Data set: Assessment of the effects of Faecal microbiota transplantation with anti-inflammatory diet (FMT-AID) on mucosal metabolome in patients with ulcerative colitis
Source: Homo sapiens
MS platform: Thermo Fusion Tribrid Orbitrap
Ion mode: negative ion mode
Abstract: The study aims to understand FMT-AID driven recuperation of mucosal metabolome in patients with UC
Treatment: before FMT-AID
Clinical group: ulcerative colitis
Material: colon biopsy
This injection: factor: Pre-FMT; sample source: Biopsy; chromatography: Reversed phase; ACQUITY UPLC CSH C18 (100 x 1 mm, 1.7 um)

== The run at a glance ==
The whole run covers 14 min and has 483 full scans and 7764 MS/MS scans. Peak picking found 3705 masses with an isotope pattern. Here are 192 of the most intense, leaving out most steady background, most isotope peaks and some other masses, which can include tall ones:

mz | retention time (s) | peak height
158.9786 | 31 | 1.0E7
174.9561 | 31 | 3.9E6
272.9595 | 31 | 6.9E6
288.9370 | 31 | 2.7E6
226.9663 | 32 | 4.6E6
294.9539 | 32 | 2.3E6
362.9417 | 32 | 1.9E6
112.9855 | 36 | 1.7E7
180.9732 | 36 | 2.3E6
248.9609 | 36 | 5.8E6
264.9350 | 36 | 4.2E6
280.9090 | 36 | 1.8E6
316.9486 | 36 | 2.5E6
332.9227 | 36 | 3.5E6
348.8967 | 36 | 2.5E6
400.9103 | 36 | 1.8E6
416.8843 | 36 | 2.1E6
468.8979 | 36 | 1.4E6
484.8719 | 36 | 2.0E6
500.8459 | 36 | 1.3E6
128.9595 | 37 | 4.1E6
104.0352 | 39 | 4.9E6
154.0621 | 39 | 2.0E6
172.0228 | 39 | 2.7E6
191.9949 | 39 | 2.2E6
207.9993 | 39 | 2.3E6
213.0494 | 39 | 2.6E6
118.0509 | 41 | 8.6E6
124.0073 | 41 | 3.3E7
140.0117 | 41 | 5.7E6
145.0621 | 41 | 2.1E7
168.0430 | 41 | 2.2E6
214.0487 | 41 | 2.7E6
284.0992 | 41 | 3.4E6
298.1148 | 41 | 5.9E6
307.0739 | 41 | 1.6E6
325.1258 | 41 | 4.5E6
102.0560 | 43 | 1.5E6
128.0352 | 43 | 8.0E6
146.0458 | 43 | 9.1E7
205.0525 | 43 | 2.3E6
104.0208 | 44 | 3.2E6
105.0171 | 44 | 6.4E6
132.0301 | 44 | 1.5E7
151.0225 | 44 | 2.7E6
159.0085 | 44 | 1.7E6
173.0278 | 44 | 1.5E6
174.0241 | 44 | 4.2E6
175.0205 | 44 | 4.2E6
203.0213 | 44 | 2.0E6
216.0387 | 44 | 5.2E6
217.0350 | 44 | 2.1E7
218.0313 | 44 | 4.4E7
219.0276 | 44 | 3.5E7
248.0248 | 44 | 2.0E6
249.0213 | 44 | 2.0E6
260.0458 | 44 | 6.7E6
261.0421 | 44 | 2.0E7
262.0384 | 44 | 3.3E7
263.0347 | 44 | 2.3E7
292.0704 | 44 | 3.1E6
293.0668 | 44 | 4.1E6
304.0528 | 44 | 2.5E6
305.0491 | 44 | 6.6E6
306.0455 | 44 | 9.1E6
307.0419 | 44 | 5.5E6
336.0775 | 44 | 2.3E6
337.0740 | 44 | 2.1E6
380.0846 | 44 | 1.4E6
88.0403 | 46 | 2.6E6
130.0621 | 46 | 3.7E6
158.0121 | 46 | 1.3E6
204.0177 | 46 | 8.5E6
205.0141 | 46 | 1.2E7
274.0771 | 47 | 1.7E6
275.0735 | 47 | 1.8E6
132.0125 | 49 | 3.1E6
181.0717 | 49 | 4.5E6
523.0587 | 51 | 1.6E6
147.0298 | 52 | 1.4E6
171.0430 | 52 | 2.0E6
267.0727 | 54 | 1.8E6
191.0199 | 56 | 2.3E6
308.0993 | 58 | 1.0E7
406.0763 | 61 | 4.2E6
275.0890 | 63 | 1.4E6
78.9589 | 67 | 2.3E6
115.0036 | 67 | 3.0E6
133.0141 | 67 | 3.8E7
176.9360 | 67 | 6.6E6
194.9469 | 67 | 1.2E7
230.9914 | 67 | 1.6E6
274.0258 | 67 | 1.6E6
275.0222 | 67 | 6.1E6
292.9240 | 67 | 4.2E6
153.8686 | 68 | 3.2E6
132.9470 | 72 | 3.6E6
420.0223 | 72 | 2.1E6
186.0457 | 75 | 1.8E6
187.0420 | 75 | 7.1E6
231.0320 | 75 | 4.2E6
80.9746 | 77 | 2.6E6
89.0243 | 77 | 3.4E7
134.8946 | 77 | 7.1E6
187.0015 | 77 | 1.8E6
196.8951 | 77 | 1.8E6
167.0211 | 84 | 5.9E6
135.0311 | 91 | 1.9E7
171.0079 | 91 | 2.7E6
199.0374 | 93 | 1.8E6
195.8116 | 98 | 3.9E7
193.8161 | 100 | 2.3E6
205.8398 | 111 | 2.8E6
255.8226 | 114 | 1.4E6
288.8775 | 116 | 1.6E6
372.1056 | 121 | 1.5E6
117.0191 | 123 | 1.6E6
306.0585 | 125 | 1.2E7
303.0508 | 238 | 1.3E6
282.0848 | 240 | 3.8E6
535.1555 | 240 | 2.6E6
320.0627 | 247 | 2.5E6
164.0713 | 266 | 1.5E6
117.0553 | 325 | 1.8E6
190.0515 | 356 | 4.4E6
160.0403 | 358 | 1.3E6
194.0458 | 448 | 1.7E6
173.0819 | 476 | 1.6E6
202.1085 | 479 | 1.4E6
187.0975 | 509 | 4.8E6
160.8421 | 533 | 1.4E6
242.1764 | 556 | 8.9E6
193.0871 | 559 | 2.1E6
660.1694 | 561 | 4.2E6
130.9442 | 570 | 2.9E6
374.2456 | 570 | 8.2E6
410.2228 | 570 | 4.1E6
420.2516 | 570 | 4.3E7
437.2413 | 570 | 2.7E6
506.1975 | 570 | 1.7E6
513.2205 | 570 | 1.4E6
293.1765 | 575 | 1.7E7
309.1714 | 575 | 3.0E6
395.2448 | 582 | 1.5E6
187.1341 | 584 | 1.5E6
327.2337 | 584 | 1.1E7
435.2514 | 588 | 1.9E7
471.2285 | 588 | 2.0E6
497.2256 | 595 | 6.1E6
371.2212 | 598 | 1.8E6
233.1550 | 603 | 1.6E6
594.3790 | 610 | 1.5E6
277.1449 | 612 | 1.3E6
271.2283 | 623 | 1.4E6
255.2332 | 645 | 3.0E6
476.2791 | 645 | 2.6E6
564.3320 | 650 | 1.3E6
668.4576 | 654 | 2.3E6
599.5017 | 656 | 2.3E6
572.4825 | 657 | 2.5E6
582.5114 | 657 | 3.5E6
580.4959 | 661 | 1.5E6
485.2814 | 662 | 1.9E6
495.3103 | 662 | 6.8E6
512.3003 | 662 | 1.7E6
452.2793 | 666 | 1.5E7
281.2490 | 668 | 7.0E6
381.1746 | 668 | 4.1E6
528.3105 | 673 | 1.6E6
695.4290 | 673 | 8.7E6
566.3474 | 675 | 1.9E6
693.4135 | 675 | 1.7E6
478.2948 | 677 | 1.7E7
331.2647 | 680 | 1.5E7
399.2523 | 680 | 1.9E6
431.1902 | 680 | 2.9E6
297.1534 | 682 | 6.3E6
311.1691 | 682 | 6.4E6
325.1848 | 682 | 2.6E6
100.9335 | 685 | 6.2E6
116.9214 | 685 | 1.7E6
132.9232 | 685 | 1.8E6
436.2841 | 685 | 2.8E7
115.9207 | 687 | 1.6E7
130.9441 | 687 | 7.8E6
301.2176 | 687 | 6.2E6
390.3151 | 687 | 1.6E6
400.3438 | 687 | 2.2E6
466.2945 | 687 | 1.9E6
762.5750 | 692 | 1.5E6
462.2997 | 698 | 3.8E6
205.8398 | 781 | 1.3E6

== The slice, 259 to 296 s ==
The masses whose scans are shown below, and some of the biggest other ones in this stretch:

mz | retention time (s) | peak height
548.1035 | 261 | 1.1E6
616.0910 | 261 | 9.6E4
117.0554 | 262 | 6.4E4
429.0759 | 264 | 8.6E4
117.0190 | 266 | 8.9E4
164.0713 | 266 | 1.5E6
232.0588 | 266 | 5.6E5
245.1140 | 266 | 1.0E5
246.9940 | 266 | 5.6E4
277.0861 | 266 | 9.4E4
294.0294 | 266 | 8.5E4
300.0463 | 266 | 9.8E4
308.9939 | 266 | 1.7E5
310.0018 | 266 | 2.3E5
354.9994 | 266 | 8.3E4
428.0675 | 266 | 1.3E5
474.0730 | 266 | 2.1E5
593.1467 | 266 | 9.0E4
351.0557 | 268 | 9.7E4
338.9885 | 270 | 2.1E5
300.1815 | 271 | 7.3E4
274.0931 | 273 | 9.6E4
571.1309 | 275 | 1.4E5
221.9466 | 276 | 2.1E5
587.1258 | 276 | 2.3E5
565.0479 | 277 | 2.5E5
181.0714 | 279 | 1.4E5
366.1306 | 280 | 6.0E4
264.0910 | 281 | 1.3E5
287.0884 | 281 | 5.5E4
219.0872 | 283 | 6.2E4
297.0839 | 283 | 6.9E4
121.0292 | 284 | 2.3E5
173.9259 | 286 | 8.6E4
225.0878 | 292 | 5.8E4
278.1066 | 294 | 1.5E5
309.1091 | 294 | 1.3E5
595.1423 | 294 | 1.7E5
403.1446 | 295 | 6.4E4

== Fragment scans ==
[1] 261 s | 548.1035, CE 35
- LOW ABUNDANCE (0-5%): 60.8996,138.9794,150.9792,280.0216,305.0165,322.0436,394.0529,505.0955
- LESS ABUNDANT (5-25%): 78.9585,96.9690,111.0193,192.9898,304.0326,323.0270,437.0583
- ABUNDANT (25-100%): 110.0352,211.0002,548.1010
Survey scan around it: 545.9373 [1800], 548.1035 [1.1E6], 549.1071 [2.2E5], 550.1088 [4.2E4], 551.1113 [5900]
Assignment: Tentatively Nc1ccn(C2OC(CO)C(OP(=O)(O)OCC3OC(n4ccc(=O)[nH]c4=O)C(O)C3O)C2O)c(=O)n1 or a related isomer (C18H24N5O13P, [M-H]-). (p = 0.52). Likely class: Pyrimidine nucleotides.
Fragment ions: m/z 78.9585 O3P-; m/z 96.9690 H2O4P-; m/z 110.0352 C4H4N3O-; m/z 111.0193 C4H3N2O2-; m/z 192.9898 C5H6O6P-; m/z 211.0002 C5H8O7P-; m/z 304.0326 C9H11N3O7P-; m/z 323.0270 C9H12N2O9P-; m/z 437.0583 C14H18N2O12P-; m/z 548.1010 C18H23N5O13P- (precursor)
Structure candidates for C18H24N5O13P [M-H]-, most likely first: Nc1ccn(C2OC(CO)C(OP(=O)(O)OCC3OC(n4ccc(=O)[nH]c4=O)C(O)C3O)C2O)c(=O)n1: 0.41; Nc1ccn(C2OC(COP(=O)(O)OC3C(CO)OC(n4ccc(=O)[nH]c4=O)C3O)C(O)C2O)c(=O)n1: 0.28; something else: 0.31

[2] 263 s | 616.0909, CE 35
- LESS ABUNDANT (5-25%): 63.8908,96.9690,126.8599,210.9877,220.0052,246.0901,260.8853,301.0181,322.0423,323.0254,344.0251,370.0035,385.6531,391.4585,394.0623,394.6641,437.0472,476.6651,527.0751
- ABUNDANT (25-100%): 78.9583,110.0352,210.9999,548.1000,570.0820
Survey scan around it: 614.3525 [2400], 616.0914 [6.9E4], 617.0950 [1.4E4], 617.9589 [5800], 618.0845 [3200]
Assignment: Appears at about the same time as scan 1, and together they fit one molecule, C18H24N5O13P, as [M-H]- there and [M-H+HCOONa]- here. From this scan alone: Precursor loses CH2O2 to 570.0820.

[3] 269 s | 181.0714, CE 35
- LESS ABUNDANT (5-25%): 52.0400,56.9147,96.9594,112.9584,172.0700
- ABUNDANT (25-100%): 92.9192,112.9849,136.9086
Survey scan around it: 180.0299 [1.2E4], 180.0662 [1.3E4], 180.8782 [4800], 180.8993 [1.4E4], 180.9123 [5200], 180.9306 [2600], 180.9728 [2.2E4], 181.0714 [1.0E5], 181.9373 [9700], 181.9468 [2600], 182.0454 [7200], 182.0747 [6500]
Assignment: Best ion formula, uncertain: C6H13O6-. This scan alone may not settle the call. Some main peaks are unassigned, so the spectrum may be mixed.

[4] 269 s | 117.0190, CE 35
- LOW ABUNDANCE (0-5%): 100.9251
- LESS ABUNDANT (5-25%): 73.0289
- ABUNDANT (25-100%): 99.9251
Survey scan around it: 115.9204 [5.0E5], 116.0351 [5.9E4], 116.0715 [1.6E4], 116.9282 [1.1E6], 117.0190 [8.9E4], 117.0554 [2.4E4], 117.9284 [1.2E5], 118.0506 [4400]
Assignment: Composition C4H5O4-; not identified further. The spectrum may be mixed.

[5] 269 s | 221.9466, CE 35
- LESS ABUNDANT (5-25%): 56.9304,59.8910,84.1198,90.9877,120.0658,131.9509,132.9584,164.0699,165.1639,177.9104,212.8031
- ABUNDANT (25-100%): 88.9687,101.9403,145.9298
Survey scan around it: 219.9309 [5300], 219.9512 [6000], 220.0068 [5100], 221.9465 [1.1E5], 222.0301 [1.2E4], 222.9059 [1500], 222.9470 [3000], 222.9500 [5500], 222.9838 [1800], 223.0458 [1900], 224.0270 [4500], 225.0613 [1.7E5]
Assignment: Likely inorganic or metal-containing ion. (p = 0.80)

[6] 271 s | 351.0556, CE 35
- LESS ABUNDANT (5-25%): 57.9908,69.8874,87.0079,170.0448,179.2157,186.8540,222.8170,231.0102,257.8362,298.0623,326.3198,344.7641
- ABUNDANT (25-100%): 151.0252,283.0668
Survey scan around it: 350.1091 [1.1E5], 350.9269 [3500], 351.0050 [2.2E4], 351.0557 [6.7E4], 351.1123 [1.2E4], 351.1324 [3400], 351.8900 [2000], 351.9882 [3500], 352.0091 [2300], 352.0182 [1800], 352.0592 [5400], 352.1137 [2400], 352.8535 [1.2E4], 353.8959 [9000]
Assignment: Unassigned.

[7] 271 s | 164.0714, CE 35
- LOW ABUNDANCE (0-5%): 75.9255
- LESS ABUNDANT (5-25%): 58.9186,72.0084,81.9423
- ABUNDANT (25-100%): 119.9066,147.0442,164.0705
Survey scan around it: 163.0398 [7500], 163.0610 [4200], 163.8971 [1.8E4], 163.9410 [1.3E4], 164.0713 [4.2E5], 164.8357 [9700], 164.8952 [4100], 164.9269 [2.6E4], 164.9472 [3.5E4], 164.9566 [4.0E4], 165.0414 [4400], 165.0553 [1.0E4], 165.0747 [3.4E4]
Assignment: C9H11NO2, seen as [M-H]-; assigned to Phenylalanine, NC(Cc1ccccc1)C(=O)O. (p = 0.99).
Fragment ions: m/z 72.0084 C2H2NO2- (C7H8 lost); m/z 147.0442 C9H7O2- (NH3 lost); m/z 164.0705 C9H10NO2- (precursor)
Structure candidates for C9H11NO2 [M-H]-, most likely first: Phenylalanine, NC(Cc1ccccc1)C(=O)O: 0.99; something else: 0.01

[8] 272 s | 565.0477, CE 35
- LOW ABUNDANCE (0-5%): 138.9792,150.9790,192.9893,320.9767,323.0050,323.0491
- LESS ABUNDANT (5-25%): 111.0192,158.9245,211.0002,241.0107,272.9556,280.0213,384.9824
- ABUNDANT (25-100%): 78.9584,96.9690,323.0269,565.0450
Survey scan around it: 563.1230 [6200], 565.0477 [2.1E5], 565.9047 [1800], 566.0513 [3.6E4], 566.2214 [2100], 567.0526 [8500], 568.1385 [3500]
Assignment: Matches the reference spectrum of Uridine diphosphate glucose. Formula C15H24N2O17P2, ion [M-H]-, structure O=P(O)(OC1OC(CO)C(O)C(O)C1O)OP(=O)(O)OCC1OC(n2ccc(O)nc2=O)C(O)C1O. Isomers are not excluded.
Fragment ions: m/z 78.9584 O3P-; m/z 96.9690 H2O4P-; m/z 111.0192 C4H3N2O2-; m/z 138.9792 C2H4O5P-; m/z 150.9790 C3H4O5P-; m/z 192.9893 C5H6O6P-; m/z 211.0002 C5H8O7P-; m/z 241.0107 C6H10O8P-; m/z 272.9556 C5H7O9P2-; m/z 280.0213 C8H11NO8P-; m/z 320.9767 C6H11O11P2-; m/z 323.0269 C9H12N2O9P-; m/z 384.9824 C9H11N2O11P2-; m/z 565.0450 C15H23N2O17P2- (precursor)

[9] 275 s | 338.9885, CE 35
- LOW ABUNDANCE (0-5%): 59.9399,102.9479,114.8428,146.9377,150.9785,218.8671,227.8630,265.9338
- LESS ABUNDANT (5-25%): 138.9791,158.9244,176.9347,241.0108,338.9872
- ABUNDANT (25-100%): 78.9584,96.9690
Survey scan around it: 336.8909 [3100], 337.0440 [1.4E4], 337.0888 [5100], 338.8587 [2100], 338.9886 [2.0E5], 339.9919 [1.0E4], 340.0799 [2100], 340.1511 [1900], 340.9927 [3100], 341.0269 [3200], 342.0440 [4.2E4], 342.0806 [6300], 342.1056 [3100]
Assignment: C6H13O12P2-; most likely C6H14O12P2 as [M-H]-. No structure assigned. (p = 0.99).
Fragment ions: m/z 78.9584 O3P-; m/z 96.9690 H2O4P-; m/z 138.9791 C2H4O5P-; m/z 241.0108 C6H10O8P- (H3PO4 lost); m/z 338.9872 C6H13O12P2- (precursor)

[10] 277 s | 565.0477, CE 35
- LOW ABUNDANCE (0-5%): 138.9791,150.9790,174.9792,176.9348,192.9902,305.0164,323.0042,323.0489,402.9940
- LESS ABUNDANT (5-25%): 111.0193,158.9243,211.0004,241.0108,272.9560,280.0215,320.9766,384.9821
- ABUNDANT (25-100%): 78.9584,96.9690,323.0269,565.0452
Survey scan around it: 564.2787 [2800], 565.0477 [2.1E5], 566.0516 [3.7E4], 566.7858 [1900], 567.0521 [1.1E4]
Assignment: Level 2: Uridine diphosphate glucose | C15H24N2O17P2 | [M-H]- | O=c1nc(O)ccn1C1OC(COP(=O)(O)OP(=O)(O)OC2OC(CO)C(O)C(O)C2O)C(O)C1O A positional isomer or stereoisomer could give the same spectrum.
Fragment ions: m/z 78.9584 O3P-; m/z 96.9690 H2O4P-; m/z 111.0193 C4H3N2O2-; m/z 138.9791 C2H4O5P-; m/z 150.9790 C3H4O5P-; m/z 174.9792 C5H4O5P-; m/z 192.9902 C5H6O6P-; m/z 211.0004 C5H8O7P-; m/z 241.0108 C6H10O8P-; m/z 280.0215 C8H11NO8P-; m/z 305.0164 C9H10N2O8P-; m/z 320.9766 C6H11O11P2-; m/z 323.0269 C9H12N2O9P-; m/z 384.9821 C9H11N2O11P2-; m/z 402.9940 C9H13N2O12P2-; m/z 565.0452 C15H23N2O17P2- (precursor)

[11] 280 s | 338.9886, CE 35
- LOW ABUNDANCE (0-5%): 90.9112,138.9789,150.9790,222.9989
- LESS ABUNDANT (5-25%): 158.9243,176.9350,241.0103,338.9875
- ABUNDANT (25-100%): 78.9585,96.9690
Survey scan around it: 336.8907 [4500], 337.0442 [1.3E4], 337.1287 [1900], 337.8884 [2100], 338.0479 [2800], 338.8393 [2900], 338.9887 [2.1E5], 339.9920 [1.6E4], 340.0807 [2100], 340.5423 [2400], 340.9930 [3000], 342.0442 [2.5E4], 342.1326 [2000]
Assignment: C6H13O12P2-; most likely C6H14O12P2 as [M-H]-. No structure assigned. (p = 0.99).
Fragment ions: m/z 78.9585 O3P-; m/z 96.9690 H2O4P-; m/z 241.0103 C6H10O8P- (H3PO4 lost); m/z 338.9875 C6H13O12P2- (precursor)

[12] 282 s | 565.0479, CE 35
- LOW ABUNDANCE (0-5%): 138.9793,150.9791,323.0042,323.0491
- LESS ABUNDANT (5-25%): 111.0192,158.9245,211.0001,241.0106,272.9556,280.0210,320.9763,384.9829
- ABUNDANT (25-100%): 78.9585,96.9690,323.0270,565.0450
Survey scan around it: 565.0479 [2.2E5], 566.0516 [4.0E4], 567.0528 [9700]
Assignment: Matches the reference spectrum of Uridine diphosphate glucose. Formula C15H24N2O17P2, ion [M-H]-, structure n1c(O)ccn(C2OC(COP(=O)(O)OP(=O)(O)OC3OC(CO)C(O)C(O)C3O)C(O)C2O)c1=O. Stereochemistry is not determined.
Fragment ions: m/z 78.9585 O3P-; m/z 96.9690 H2O4P-; m/z 111.0192 C4H3N2O2-; m/z 138.9793 C2H4O5P-; m/z 150.9791 C3H4O5P-; m/z 211.0001 C5H8O7P-; m/z 241.0106 C6H10O8P-; m/z 280.0210 C8H11NO8P-; m/z 320.9763 C6H11O11P2-; m/z 323.0270 C9H12N2O9P-; m/z 384.9829 C9H11N2O11P2-; m/z 565.0450 C15H23N2O17P2- (precursor)

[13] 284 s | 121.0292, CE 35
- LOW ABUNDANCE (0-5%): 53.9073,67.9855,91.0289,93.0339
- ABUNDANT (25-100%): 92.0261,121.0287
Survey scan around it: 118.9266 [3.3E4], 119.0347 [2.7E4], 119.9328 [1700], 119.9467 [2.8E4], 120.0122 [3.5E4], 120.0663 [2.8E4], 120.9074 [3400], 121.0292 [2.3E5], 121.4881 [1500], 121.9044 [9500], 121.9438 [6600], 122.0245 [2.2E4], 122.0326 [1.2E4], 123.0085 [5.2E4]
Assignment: C7H5O2-; most likely C7H6O2 as [M-H]-. No structure assigned. (p = 0.98).
Fragment ions: m/z 92.0261 C6H4O-•; m/z 93.0339 C6H5O- (CO lost); m/z 121.0287 C7H5O2- (precursor)
Structure candidates for C7H6O2 [M-H]-, most likely first: 4-hydroxybenzaldehyde, O=Cc1ccc(O)cc1: 0.48; 3-Hydroxybenzaldehyde, O=Cc1cccc(O)c1: 0.15; 5-(hydroxymethylidene)cyclopenta-1,3-diene-1-carbaldehyde, O=CC1=CC=CC1=CO: 0.03; something else: 0.34

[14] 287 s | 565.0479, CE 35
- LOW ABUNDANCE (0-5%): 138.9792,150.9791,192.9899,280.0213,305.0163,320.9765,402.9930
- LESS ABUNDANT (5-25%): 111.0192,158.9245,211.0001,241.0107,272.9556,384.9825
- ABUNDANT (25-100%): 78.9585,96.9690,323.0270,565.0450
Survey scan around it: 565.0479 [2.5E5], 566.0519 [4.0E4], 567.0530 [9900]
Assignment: [M-H]-, C15H24N2O17P2, OC1C(OP(=O)(O)OP(=O)(O)OCC2OC(n3ccc(O)nc3=O)C(O)C2O)OC(CO)C(O)C1O, Uridine diphosphate glucose [level 2] Stereochemistry is not determined.
Fragment ions: m/z 78.9585 O3P-; m/z 96.9690 H2O4P-; m/z 111.0192 C4H3N2O2-; m/z 138.9792 C2H4O5P-; m/z 150.9791 C3H4O5P-; m/z 192.9899 C5H6O6P-; m/z 211.0001 C5H8O7P-; m/z 241.0107 C6H10O8P-; m/z 280.0213 C8H11NO8P-; m/z 305.0163 C9H10N2O8P-; m/z 320.9765 C6H11O11P2-; m/z 323.0270 C9H12N2O9P-; m/z 384.9825 C9H11N2O11P2-; m/z 402.9930 C9H13N2O12P2-; m/z 565.0450 C15H23N2O17P2- (precursor)

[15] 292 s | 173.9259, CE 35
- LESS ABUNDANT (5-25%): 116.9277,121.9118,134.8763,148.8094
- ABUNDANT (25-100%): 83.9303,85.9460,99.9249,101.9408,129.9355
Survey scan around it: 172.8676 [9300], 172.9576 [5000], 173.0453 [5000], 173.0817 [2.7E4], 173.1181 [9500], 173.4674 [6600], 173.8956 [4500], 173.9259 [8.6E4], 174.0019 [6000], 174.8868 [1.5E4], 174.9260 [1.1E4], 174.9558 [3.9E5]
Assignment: Likely inorganic or metal-containing ion. (p = 0.80)

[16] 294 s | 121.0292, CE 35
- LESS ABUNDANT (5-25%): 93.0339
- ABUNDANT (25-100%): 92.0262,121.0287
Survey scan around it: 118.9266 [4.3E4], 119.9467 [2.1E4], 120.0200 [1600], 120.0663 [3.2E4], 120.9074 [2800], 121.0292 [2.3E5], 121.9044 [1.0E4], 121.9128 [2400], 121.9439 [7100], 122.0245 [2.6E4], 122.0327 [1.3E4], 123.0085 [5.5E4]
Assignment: C7H5O2-; most likely C7H6O2 as [M-H]-. No structure assigned. (p = 1.00).
Fragment ions: m/z 92.0262 C6H4O-•; m/z 93.0339 C6H5O- (CO lost); m/z 121.0287 C7H5O2- (precursor)
Structure candidates for C7H6O2 [M-H]-, most likely first: 4-hydroxybenzaldehyde, O=Cc1ccc(O)cc1: 0.49; 3-Hydroxybenzaldehyde, O=Cc1cccc(O)c1: 0.15; 5-(hydroxymethylidene)cyclopenta-1,3-diene-1-carbaldehyde, O=CC1=CC=CC1=CO: 0.03; something else: 0.33

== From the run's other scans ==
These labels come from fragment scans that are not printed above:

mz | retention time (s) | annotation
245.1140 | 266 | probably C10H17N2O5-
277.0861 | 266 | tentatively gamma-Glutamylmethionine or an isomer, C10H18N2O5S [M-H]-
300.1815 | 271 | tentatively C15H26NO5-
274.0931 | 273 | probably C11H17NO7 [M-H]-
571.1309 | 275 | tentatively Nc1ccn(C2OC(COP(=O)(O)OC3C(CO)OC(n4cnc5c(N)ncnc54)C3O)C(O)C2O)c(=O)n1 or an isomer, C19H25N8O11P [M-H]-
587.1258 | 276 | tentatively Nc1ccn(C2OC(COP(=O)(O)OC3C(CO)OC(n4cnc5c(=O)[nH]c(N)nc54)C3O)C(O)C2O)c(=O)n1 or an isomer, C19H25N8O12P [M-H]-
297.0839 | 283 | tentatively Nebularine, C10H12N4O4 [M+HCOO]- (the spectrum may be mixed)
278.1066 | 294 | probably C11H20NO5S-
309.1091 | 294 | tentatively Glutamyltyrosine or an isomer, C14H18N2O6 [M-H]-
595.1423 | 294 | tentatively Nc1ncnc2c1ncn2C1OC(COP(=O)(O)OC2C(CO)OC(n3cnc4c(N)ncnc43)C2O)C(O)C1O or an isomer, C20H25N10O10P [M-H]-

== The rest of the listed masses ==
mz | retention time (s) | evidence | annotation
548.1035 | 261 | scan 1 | tentatively Nc1ccn(C2OC(CO)C(OP(=O)(O)OCC3OC(n4ccc(=O)[nH]c4=O)C(O)C3O)C2O)c(=O)n1 or an isomer, C18H24N5O13P [M-H]-
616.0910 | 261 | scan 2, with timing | probably [M-H+HCOONa]- of the molecule that gives 548.1035 (C18H24N5O13P)
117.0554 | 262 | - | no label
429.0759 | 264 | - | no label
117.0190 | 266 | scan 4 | probably C4H5O4- (the spectrum may be mixed)
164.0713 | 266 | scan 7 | Phenylalanine, C9H11NO2 [M-H]-
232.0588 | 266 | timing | probably [M-H+HCOONa]- of the molecule that gives 164.0713 (Phenylalanine)
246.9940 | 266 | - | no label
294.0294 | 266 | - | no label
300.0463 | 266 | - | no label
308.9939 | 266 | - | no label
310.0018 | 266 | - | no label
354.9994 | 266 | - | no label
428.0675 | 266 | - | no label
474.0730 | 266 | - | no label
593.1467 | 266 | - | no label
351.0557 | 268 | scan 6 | no label
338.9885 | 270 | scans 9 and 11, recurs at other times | probably C6H14O12P2 [M-H]- (perhaps background, or a peak's tail)
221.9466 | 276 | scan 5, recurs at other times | probably an inorganic or metal-containing ion (perhaps background, or a peak's tail)
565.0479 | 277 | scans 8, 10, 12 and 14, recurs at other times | putatively Uridine diphosphate glucose or an isomer, C15H24N2O17P2 [M-H]- (perhaps background, or a peak's tail)
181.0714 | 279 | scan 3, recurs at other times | tentatively C6H13O6- (the spectrum may be mixed) (perhaps background, or a peak's tail)
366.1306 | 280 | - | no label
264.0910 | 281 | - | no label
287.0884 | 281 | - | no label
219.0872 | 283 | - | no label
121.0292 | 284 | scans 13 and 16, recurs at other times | probably C7H6O2 [M-H]- (perhaps background, or a peak's tail)
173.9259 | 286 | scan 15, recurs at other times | probably an inorganic or metal-containing ion (perhaps background, or a peak's tail)
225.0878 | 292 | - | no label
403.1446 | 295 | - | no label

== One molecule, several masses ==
- At 261 s, 2 masses probably come from one molecule, tentatively Nc1ccn(C2OC(CO)C(OP(=O)(O)OCC3OC(n4ccc(=O)[nH]c4=O)C(O)C3O)C2O)c(=O)n1 or an isomer (C18H24N5O13P): 548.1035 [M-H]- and 616.0910 [M-H+HCOONa]-.
- At 266 s, 2 masses probably come from one molecule, Phenylalanine (C9H11NO2): 164.0713 [M-H]- and 232.0588 [M-H+HCOONa]-.